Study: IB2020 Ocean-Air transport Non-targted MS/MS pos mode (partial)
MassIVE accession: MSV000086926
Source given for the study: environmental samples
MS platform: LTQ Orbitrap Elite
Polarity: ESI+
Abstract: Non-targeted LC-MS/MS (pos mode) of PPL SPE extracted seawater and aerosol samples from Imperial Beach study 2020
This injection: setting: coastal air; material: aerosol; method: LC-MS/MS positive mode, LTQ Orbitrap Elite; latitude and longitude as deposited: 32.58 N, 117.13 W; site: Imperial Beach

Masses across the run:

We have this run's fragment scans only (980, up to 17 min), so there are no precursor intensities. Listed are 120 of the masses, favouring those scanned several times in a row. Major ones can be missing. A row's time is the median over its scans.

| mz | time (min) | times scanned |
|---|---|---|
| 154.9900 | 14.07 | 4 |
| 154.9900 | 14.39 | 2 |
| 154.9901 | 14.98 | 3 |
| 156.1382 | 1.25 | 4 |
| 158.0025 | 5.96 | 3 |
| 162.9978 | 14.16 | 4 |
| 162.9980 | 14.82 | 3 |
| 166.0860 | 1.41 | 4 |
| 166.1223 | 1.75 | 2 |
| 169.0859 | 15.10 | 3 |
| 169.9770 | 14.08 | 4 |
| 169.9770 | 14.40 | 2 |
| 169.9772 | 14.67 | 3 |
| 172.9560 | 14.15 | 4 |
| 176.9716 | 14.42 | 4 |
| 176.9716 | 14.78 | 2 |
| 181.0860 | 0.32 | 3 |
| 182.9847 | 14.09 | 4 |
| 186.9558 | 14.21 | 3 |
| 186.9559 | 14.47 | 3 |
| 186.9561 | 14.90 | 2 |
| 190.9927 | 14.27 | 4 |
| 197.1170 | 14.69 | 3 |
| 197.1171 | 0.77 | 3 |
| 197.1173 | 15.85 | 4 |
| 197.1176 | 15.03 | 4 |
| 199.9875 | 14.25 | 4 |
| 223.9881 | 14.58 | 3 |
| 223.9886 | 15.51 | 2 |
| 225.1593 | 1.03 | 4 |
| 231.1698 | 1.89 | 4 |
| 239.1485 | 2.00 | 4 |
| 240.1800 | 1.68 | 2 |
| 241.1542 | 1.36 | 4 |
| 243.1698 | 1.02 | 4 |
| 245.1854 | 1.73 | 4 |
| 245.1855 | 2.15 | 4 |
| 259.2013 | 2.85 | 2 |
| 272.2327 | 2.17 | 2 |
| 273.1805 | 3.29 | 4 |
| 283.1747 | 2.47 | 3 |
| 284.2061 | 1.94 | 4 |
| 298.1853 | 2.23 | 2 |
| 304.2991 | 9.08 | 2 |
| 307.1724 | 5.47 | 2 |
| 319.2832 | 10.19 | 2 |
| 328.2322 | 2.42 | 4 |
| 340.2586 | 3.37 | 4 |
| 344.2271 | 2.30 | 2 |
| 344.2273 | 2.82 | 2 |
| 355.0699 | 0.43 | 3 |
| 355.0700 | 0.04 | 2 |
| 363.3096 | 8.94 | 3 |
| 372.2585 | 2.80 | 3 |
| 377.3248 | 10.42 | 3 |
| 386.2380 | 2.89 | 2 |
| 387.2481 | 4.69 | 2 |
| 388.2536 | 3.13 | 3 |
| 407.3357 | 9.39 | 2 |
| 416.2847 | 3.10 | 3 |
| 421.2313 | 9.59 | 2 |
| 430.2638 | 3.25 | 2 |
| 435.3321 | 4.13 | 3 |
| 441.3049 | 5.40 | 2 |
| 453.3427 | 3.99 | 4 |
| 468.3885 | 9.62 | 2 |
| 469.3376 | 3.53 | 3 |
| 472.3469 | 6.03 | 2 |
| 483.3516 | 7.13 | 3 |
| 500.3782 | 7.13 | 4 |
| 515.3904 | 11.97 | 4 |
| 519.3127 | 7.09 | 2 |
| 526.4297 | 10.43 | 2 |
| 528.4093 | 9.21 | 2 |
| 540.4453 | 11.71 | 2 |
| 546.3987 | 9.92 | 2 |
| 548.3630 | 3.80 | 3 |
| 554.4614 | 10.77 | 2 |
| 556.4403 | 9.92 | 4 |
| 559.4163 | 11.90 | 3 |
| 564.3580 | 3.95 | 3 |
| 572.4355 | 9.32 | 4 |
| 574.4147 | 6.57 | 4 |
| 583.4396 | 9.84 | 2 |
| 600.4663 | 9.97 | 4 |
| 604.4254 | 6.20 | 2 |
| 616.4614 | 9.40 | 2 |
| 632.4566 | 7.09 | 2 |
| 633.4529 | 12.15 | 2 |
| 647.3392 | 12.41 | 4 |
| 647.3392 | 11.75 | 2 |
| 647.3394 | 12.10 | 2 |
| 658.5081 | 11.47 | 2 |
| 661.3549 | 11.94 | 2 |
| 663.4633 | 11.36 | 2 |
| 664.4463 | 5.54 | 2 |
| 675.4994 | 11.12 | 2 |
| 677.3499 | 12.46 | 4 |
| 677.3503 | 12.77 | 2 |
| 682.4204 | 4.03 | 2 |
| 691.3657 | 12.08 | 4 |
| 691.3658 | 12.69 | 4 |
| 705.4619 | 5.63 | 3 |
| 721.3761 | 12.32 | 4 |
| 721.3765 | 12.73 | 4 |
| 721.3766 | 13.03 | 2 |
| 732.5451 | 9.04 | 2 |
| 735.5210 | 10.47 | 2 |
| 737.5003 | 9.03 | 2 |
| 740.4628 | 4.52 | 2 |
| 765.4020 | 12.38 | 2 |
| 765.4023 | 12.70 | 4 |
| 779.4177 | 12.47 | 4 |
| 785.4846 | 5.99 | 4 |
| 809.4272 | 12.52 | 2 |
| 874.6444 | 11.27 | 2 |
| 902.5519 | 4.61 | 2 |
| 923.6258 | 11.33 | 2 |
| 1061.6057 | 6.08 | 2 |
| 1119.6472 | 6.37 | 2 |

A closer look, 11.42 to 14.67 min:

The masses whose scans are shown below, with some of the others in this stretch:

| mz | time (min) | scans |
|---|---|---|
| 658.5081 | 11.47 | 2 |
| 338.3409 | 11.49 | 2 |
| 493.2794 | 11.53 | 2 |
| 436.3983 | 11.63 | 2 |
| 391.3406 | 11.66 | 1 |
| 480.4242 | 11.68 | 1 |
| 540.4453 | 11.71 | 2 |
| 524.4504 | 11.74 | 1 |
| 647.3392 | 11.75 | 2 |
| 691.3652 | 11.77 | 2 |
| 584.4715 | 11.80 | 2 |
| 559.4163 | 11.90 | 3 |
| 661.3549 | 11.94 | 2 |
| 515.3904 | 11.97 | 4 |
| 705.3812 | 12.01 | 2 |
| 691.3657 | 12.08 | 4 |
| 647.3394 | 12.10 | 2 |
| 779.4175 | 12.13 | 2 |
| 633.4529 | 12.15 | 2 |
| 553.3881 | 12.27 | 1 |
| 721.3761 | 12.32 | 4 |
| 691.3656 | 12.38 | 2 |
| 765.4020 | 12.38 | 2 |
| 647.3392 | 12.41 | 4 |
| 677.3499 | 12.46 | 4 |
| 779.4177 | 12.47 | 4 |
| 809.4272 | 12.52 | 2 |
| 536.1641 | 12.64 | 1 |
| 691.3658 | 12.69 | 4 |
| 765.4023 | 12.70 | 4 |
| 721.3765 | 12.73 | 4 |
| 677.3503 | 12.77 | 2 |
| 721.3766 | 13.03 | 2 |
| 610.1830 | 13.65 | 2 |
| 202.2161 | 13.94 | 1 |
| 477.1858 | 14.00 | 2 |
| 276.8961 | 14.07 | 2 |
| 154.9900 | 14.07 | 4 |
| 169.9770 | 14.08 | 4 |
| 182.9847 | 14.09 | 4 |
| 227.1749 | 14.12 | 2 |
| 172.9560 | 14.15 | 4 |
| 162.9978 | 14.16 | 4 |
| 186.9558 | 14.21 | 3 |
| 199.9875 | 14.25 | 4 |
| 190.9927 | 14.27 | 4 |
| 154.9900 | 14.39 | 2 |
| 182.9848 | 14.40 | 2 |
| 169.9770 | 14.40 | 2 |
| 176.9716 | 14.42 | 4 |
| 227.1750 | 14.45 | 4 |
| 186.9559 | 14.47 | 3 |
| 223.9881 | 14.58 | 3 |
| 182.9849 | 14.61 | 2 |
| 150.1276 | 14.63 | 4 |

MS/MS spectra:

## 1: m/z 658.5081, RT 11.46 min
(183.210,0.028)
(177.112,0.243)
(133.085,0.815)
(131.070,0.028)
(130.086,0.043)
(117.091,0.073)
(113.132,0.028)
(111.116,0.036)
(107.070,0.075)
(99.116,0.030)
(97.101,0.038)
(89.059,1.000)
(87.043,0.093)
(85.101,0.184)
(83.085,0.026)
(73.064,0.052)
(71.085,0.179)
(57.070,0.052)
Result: Ion C33H72NO11+, likely [M+NH4]+ of C33H68O11; structure open. Likely class: Organooxygen compounds.
Possible structures for C33H68O11 [M+NH4]+ (probability):
  C13-Alcohol-10-ethoxylate, CCCCCCCCCCCCCOCCOCCOCCOCCOCCOCCOCCOCCOCCOCCO 11%
  CCCCCCCCCCCC(C)OCCOCCOCCOCCOCCOCCOCCOCCOCCOCCO 11%
  CC(C)CCCCCCCCCCOCCOCCOCCOCCOCCOCCOCCOCCOCCOCCO 5%
  something else 73%
Fragment ions:
  177.112: C8H17O4+
  133.085: C6H13O3+
  117.091: C6H13O2+
  107.070: C4H11O3+
  89.059: C4H9O2+
  87.043: C4H7O2+
  85.101: C6H13+
  73.064: C4H9O+
  71.085: C5H11+
  57.070: C4H9+

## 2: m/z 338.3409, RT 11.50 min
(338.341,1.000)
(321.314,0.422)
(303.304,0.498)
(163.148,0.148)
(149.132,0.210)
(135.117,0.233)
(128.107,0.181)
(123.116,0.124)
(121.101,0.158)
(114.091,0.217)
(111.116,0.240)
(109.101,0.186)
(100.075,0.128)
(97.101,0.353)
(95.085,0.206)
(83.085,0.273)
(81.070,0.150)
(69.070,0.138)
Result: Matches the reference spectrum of FA 22:1 amide: C22H43NO, ion [M+H]+. The chain is known only by its carbons and double bonds. Compound class: fatty acid amide.
Fragment ions:
  338.341: precursor
  321.314: C22H41O+ loss of NH3
  303.304: C22H39+ loss of H2O + NH3
  163.148: C12H19+
  149.132: C11H17+
  135.117: C10H15+
  128.107: C7H14NO+
  123.116: C9H15+
  121.101: C9H13+
  114.091: C6H12NO+
  111.116: C8H15+
  109.101: C8H13+
  100.075: C5H10NO+
  97.101: C7H13+
  95.085: C7H11+
  83.085: C6H11+
  81.070: C6H9+

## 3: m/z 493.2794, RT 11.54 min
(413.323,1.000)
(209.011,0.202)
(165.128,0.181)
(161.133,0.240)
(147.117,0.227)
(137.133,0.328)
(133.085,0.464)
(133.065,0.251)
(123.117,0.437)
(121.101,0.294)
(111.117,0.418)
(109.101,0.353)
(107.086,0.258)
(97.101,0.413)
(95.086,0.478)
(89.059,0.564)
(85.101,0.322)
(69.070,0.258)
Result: Ion C22H46NaO8S+, likely [M+Na]+ of C22H46O8S; structure open. This scan alone may not settle the call.
Fragment ions:
  413.323: C22H46NaO5+ loss of SO3
  209.011: C6H9O6S+
  161.133: C12H17+
  147.117: C11H15+
  137.133: C10H17+
  133.085: C6H13O3+
  133.065: C9H9O+
  123.117: C9H15+
  121.101: C9H13+
  111.117: C8H15+
  109.101: C8H13+
  107.086: C8H11+
  97.101: C7H13+
  95.086: C7H11+
  89.059: C4H9O2+
  85.101: C6H13+
  69.070: C5H9+

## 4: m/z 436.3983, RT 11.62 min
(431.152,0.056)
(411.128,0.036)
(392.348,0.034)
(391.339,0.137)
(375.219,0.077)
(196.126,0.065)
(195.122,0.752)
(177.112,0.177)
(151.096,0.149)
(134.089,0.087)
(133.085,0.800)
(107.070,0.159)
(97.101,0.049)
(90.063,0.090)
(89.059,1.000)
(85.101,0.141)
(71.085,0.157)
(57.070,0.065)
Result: Ion C24H54NO5+, likely [M+NH4]+ of C24H50O5; structure open. Likely class: Organooxygen compounds.
Possible structures for C24H50O5 [M+NH4]+ (probability):
  2-[2-[2-(2-hexadecoxyethoxy)ethoxy]ethoxy]ethanol, CCCCCCCCCCCCCCCCOCCOCCOCCOCCO 51%
  something else 49%
Fragment ions:
  195.122: C8H19O5+
  151.096: C6H15O4+
  107.070: C4H11O3+
  97.101: C7H13+
  85.101: C6H13+
  71.085: C5H11+
  57.070: C4H9+

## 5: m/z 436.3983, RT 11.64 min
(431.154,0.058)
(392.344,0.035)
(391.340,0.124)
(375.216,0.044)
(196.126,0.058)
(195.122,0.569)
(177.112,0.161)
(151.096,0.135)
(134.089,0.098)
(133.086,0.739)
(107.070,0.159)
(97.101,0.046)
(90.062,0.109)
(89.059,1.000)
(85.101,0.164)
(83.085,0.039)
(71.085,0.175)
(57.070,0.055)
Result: Ion C24H54NO5+, likely [M+NH4]+ of C24H50O5; structure open. Likely class: Organooxygen compounds.
Possible structures for C24H50O5 [M+NH4]+ (probability):
  2-[2-[2-(2-hexadecoxyethoxy)ethoxy]ethoxy]ethanol, CCCCCCCCCCCCCCCCOCCOCCOCCOCCO 52%
  something else 48%
Fragment ions:
  391.340: C22H47O5+ loss of C2H7N
  195.122: C8H19O5+
  151.096: C6H15O4+
  107.070: C4H11O3+
  97.101: C7H13+
  85.101: C6H13+
  71.085: C5H11+
  57.070: C4H9+

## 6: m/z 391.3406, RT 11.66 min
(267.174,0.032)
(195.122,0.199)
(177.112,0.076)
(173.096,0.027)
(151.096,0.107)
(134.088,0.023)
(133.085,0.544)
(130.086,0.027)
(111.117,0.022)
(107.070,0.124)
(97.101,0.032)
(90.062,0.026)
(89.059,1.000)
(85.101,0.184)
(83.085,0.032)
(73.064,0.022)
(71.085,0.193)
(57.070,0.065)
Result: Tentatively 2-[2-[2-(2-tetradecoxyethoxy)ethoxy]ethoxy]ethanol, CCCCCCCCCCCCCCOCCOCCOCCOCCO or a related isomer (C22H46O5, [M+H]+). Likely class: Organooxygen compounds.
Fragment ions:
  195.122: C8H19O5+
  151.096: C6H15O4+
  107.070: C4H11O3+
  85.101: C6H13+
  71.085: C5H11+
  57.070: C4H9+

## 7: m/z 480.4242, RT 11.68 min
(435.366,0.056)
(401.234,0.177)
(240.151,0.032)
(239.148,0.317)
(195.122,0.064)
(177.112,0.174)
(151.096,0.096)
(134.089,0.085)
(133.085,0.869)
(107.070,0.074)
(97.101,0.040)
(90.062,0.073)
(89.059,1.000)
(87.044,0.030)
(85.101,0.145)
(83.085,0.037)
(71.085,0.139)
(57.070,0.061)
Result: Tentatively 2-[2-[2-[2-(2-hexadecoxyethoxy)ethoxy]ethoxy]ethoxy]ethanol, CCCCCCCCCCCCCCCCOCCOCCOCCOCCOCCO or a related isomer (C26H54O6, [M+NH4]+).
Fragment ions:
  435.366: C24H51O6+ loss of C2H7N
  239.148: C10H23O6+
  195.122: C8H19O5+
  151.096: C6H15O4+
  107.070: C4H11O3+
  97.101: C7H13+
  85.101: C6H13+
  71.085: C5H11+
  57.070: C4H9+

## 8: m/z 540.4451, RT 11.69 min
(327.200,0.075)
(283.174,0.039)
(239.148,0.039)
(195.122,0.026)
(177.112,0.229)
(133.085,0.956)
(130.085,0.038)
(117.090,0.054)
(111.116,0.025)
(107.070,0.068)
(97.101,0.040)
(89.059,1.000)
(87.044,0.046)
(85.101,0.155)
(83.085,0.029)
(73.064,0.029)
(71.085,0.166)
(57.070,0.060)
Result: Tentatively CCCCCCCCCCCCCCOCCOCCOCCOCCOCCOCCOCCO or a related isomer (C28H58O8, [M+NH4]+). Likely class: Organooxygen compounds.
Possible structures for C28H58O8 [M+NH4]+ (probability):
  CCCCCCCCCCCCCCOCCOCCOCCOCCOCCOCCOCCO 33%
  something else 67%
Fragment ions:
  327.200: C14H31O8+
  117.090: C6H13O2+
  107.070: C4H11O3+
  97.101: C7H13+
  87.044: C4H7O2+
  85.101: C6H13+
  71.085: C5H11+
  57.070: C4H9+

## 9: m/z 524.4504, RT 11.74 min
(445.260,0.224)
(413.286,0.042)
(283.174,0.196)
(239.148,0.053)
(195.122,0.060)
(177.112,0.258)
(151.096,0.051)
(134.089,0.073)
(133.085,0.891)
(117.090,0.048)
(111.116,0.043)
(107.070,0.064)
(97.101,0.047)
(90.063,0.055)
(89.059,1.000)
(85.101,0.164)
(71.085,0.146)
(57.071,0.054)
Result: Ion C28H62NO7+, likely [M+NH4]+ of C28H58O7; structure open. Likely class: Organooxygen compounds.
Possible structures for C28H58O7 [M+NH4]+ (probability):
  CCCCCCCCCCCCCCCCOCCOCCOCCOCCOCCOCCO 44%
  something else 56%
Fragment ions:
  283.174: C12H27O7+
  239.148: C10H23O6+
  195.122: C8H19O5+
  151.096: C6H15O4+
  117.090: C6H13O2+
  111.116: C8H15+
  107.070: C4H11O3+
  97.101: C7H13+
  85.101: C6H13+
  71.085: C5H11+
  57.071: C4H9+

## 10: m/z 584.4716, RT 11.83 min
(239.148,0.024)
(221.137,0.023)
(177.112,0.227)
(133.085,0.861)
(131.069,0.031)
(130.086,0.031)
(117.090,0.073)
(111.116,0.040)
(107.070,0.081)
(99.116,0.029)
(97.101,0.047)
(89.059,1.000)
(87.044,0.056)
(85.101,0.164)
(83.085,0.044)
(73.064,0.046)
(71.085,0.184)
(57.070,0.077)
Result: Tentatively CCCCCCCCCCCCCCOCCOCCOCCOCCOCCOCCOCCOCCO or a related isomer (C30H62O9, [M+NH4]+). Likely class: Organooxygen compounds.
Fragment ions:
  177.112: C8H17O4+
  133.085: C6H13O3+
  117.090: C6H13O2+
  107.070: C4H11O3+
  97.101: C7H13+
  89.059: C4H9O2+
  87.044: C4H7O2+
  85.101: C6H13+
  83.085: C6H11+
  73.064: C4H9O+
  71.085: C5H11+
  57.070: C4H9+

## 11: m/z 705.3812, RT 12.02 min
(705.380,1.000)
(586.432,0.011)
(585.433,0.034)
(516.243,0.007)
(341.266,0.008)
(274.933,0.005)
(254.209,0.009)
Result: Tentative composition C36H58NaO12+. This scan alone may not settle the call.

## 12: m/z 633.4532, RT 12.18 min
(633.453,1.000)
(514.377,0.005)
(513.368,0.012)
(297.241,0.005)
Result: Tentative composition C32H66NaO10+. Another ion of the same compound would help confirm this.

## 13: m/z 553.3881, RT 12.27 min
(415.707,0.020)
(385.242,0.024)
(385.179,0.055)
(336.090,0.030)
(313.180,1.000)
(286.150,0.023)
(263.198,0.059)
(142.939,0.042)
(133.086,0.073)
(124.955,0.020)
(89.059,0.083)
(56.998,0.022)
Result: Tentative composition C30H58NaO5S+. This scan alone may not settle the call.
Possible structures for C30H58O5S [M+Na]+ (probability):
  Didodecyl 3,3'-sulphinylbispropionate, CCCCCCCCCCCCOC(=O)CC[S+]([O-])CCC(=O)OCCCCCCCCCCCC 24%
  something else 76%
Fragment ions:
  313.180: C15H30NaO3S+

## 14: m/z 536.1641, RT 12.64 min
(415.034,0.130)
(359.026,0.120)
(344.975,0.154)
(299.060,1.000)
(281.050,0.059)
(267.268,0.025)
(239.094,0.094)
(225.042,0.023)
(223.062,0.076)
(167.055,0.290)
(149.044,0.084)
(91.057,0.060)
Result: Likely siloxane background ion.

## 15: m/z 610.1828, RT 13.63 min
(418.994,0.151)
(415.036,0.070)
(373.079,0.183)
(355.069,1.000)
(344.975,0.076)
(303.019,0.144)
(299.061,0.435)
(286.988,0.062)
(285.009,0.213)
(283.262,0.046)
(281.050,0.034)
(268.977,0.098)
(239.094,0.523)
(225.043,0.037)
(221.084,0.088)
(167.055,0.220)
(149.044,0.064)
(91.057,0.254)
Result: Likely siloxane background ion.

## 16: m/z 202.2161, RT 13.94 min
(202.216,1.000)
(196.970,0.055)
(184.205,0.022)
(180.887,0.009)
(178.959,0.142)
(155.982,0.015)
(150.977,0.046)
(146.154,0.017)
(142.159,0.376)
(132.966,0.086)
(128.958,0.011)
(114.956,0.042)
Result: Ion C12H28NO+, likely [M+H]+ of C12H27NO; structure open.
Fragment ions:
  202.216: precursor
  184.205: C12H26N+ loss of H2O
  146.154: C8H20NO+ loss of C4H8
  142.159: C9H20N+ loss of C3H8O

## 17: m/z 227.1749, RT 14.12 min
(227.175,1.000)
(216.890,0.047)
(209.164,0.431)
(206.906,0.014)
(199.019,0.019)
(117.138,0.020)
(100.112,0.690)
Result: The ion is C12H23N2O2+.
Fragment ions:
  227.175: precursor
  209.164: C12H21N2O+ loss of H2O
  100.112: C6H14N+

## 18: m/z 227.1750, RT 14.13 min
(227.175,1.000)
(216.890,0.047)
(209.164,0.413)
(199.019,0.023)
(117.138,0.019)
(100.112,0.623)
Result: The ion is C12H23N2O2+.
Fragment ions:
  227.175: precursor
  209.164: C12H21N2O+ loss of H2O
  100.112: C6H14N+

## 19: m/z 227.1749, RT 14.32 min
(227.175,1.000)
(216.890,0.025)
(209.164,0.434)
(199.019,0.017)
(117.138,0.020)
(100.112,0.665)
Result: The ion is C12H23N2O2+.
Fragment ions:
  227.175: precursor
  209.164: C12H21N2O+ loss of H2O
  100.112: C6H14N+

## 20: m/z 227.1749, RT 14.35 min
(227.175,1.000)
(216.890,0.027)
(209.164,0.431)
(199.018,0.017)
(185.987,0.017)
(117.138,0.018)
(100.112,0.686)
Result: The ion is C12H23N2O2+.
Fragment ions:
  227.175: precursor
  209.164: C12H21N2O+ loss of H2O
  100.112: C6H14N+

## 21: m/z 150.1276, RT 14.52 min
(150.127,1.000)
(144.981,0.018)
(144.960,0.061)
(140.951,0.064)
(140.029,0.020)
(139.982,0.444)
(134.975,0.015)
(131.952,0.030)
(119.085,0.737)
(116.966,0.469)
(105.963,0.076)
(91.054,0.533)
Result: The ion is C10H16N+. Likely class: Benzene and substituted derivatives.
Fragment ions:
  150.127: precursor
  119.085: C9H11+ loss of CH5N
  91.054: C7H7+ loss of C3H9N

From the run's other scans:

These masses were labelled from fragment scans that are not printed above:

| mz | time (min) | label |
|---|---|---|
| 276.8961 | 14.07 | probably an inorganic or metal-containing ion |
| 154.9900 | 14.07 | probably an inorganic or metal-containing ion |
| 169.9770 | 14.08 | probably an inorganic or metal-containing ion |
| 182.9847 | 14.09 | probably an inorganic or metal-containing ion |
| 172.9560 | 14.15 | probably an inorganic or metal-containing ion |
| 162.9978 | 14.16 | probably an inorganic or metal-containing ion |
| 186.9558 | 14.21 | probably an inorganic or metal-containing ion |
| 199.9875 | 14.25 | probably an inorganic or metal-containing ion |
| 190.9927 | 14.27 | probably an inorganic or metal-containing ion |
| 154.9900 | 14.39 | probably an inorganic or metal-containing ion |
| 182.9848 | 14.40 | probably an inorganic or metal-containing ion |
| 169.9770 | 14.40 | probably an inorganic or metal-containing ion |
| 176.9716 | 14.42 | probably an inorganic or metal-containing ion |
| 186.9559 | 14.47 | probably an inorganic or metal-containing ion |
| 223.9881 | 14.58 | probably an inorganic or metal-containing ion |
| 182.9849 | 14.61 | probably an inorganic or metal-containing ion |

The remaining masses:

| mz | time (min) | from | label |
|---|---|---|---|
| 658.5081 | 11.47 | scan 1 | probably C33H68O11 [M+NH4]+ |
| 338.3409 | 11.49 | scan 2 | putatively FA 22:1 amide, C22H43NO [M+H]+, usually a lab contaminant |
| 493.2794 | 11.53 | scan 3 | probably C22H46O8S [M+Na]+ |
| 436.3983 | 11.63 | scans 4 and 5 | probably C24H50O5 [M+NH4]+ |
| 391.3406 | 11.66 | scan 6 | tentatively 2-[2-[2-(2-tetradecoxyethoxy)ethoxy]ethoxy]ethanol or an isomer, C22H46O5 [M+H]+, usually a lab contaminant |
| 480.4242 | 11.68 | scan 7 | tentatively 2-[2-[2-[2-(2-hexadecoxyethoxy)ethoxy]ethoxy]ethoxy]ethanol or an isomer, C26H54O6 [M+NH4]+, usually a lab contaminant |
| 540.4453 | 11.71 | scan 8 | tentatively CCCCCCCCCCCCCCOCCOCCOCCOCCOCCOCCOCCO or an isomer, C28H58O8 [M+NH4]+, usually a lab contaminant |
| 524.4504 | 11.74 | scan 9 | probably C28H58O7 [M+NH4]+ |
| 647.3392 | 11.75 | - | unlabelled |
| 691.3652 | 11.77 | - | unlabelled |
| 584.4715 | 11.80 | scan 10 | tentatively CCCCCCCCCCCCCCOCCOCCOCCOCCOCCOCCOCCOCCO or an isomer, C30H62O9 [M+NH4]+, usually a lab contaminant |
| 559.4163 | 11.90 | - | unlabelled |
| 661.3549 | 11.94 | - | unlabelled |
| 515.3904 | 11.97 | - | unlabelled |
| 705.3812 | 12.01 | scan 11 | tentatively C36H58NaO12+ |
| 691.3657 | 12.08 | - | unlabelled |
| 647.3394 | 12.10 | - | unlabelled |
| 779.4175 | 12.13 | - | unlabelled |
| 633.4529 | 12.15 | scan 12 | tentatively C32H66NaO10+ |
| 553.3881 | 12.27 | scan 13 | tentatively C30H58NaO5S+ |
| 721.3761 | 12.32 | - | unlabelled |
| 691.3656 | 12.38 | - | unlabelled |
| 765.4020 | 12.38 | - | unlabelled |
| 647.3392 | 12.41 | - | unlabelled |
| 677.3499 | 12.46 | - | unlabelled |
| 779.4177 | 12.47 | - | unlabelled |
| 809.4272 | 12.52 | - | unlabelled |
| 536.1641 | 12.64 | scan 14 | probably a siloxane background ion |
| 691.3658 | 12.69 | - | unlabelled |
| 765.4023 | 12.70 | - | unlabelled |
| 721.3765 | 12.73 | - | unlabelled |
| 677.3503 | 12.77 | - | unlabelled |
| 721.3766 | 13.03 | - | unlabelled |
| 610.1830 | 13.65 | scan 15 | probably a siloxane background ion |
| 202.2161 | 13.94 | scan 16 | probably C12H27NO [M+H]+ |
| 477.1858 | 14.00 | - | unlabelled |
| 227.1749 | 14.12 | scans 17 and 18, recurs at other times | C12H23N2O2+ (perhaps background, or a peak's tail) |
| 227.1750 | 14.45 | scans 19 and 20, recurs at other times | C12H23N2O2+ (perhaps background, or a peak's tail) |
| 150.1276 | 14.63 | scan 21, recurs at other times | C10H16N+ (perhaps background, or a peak's tail) |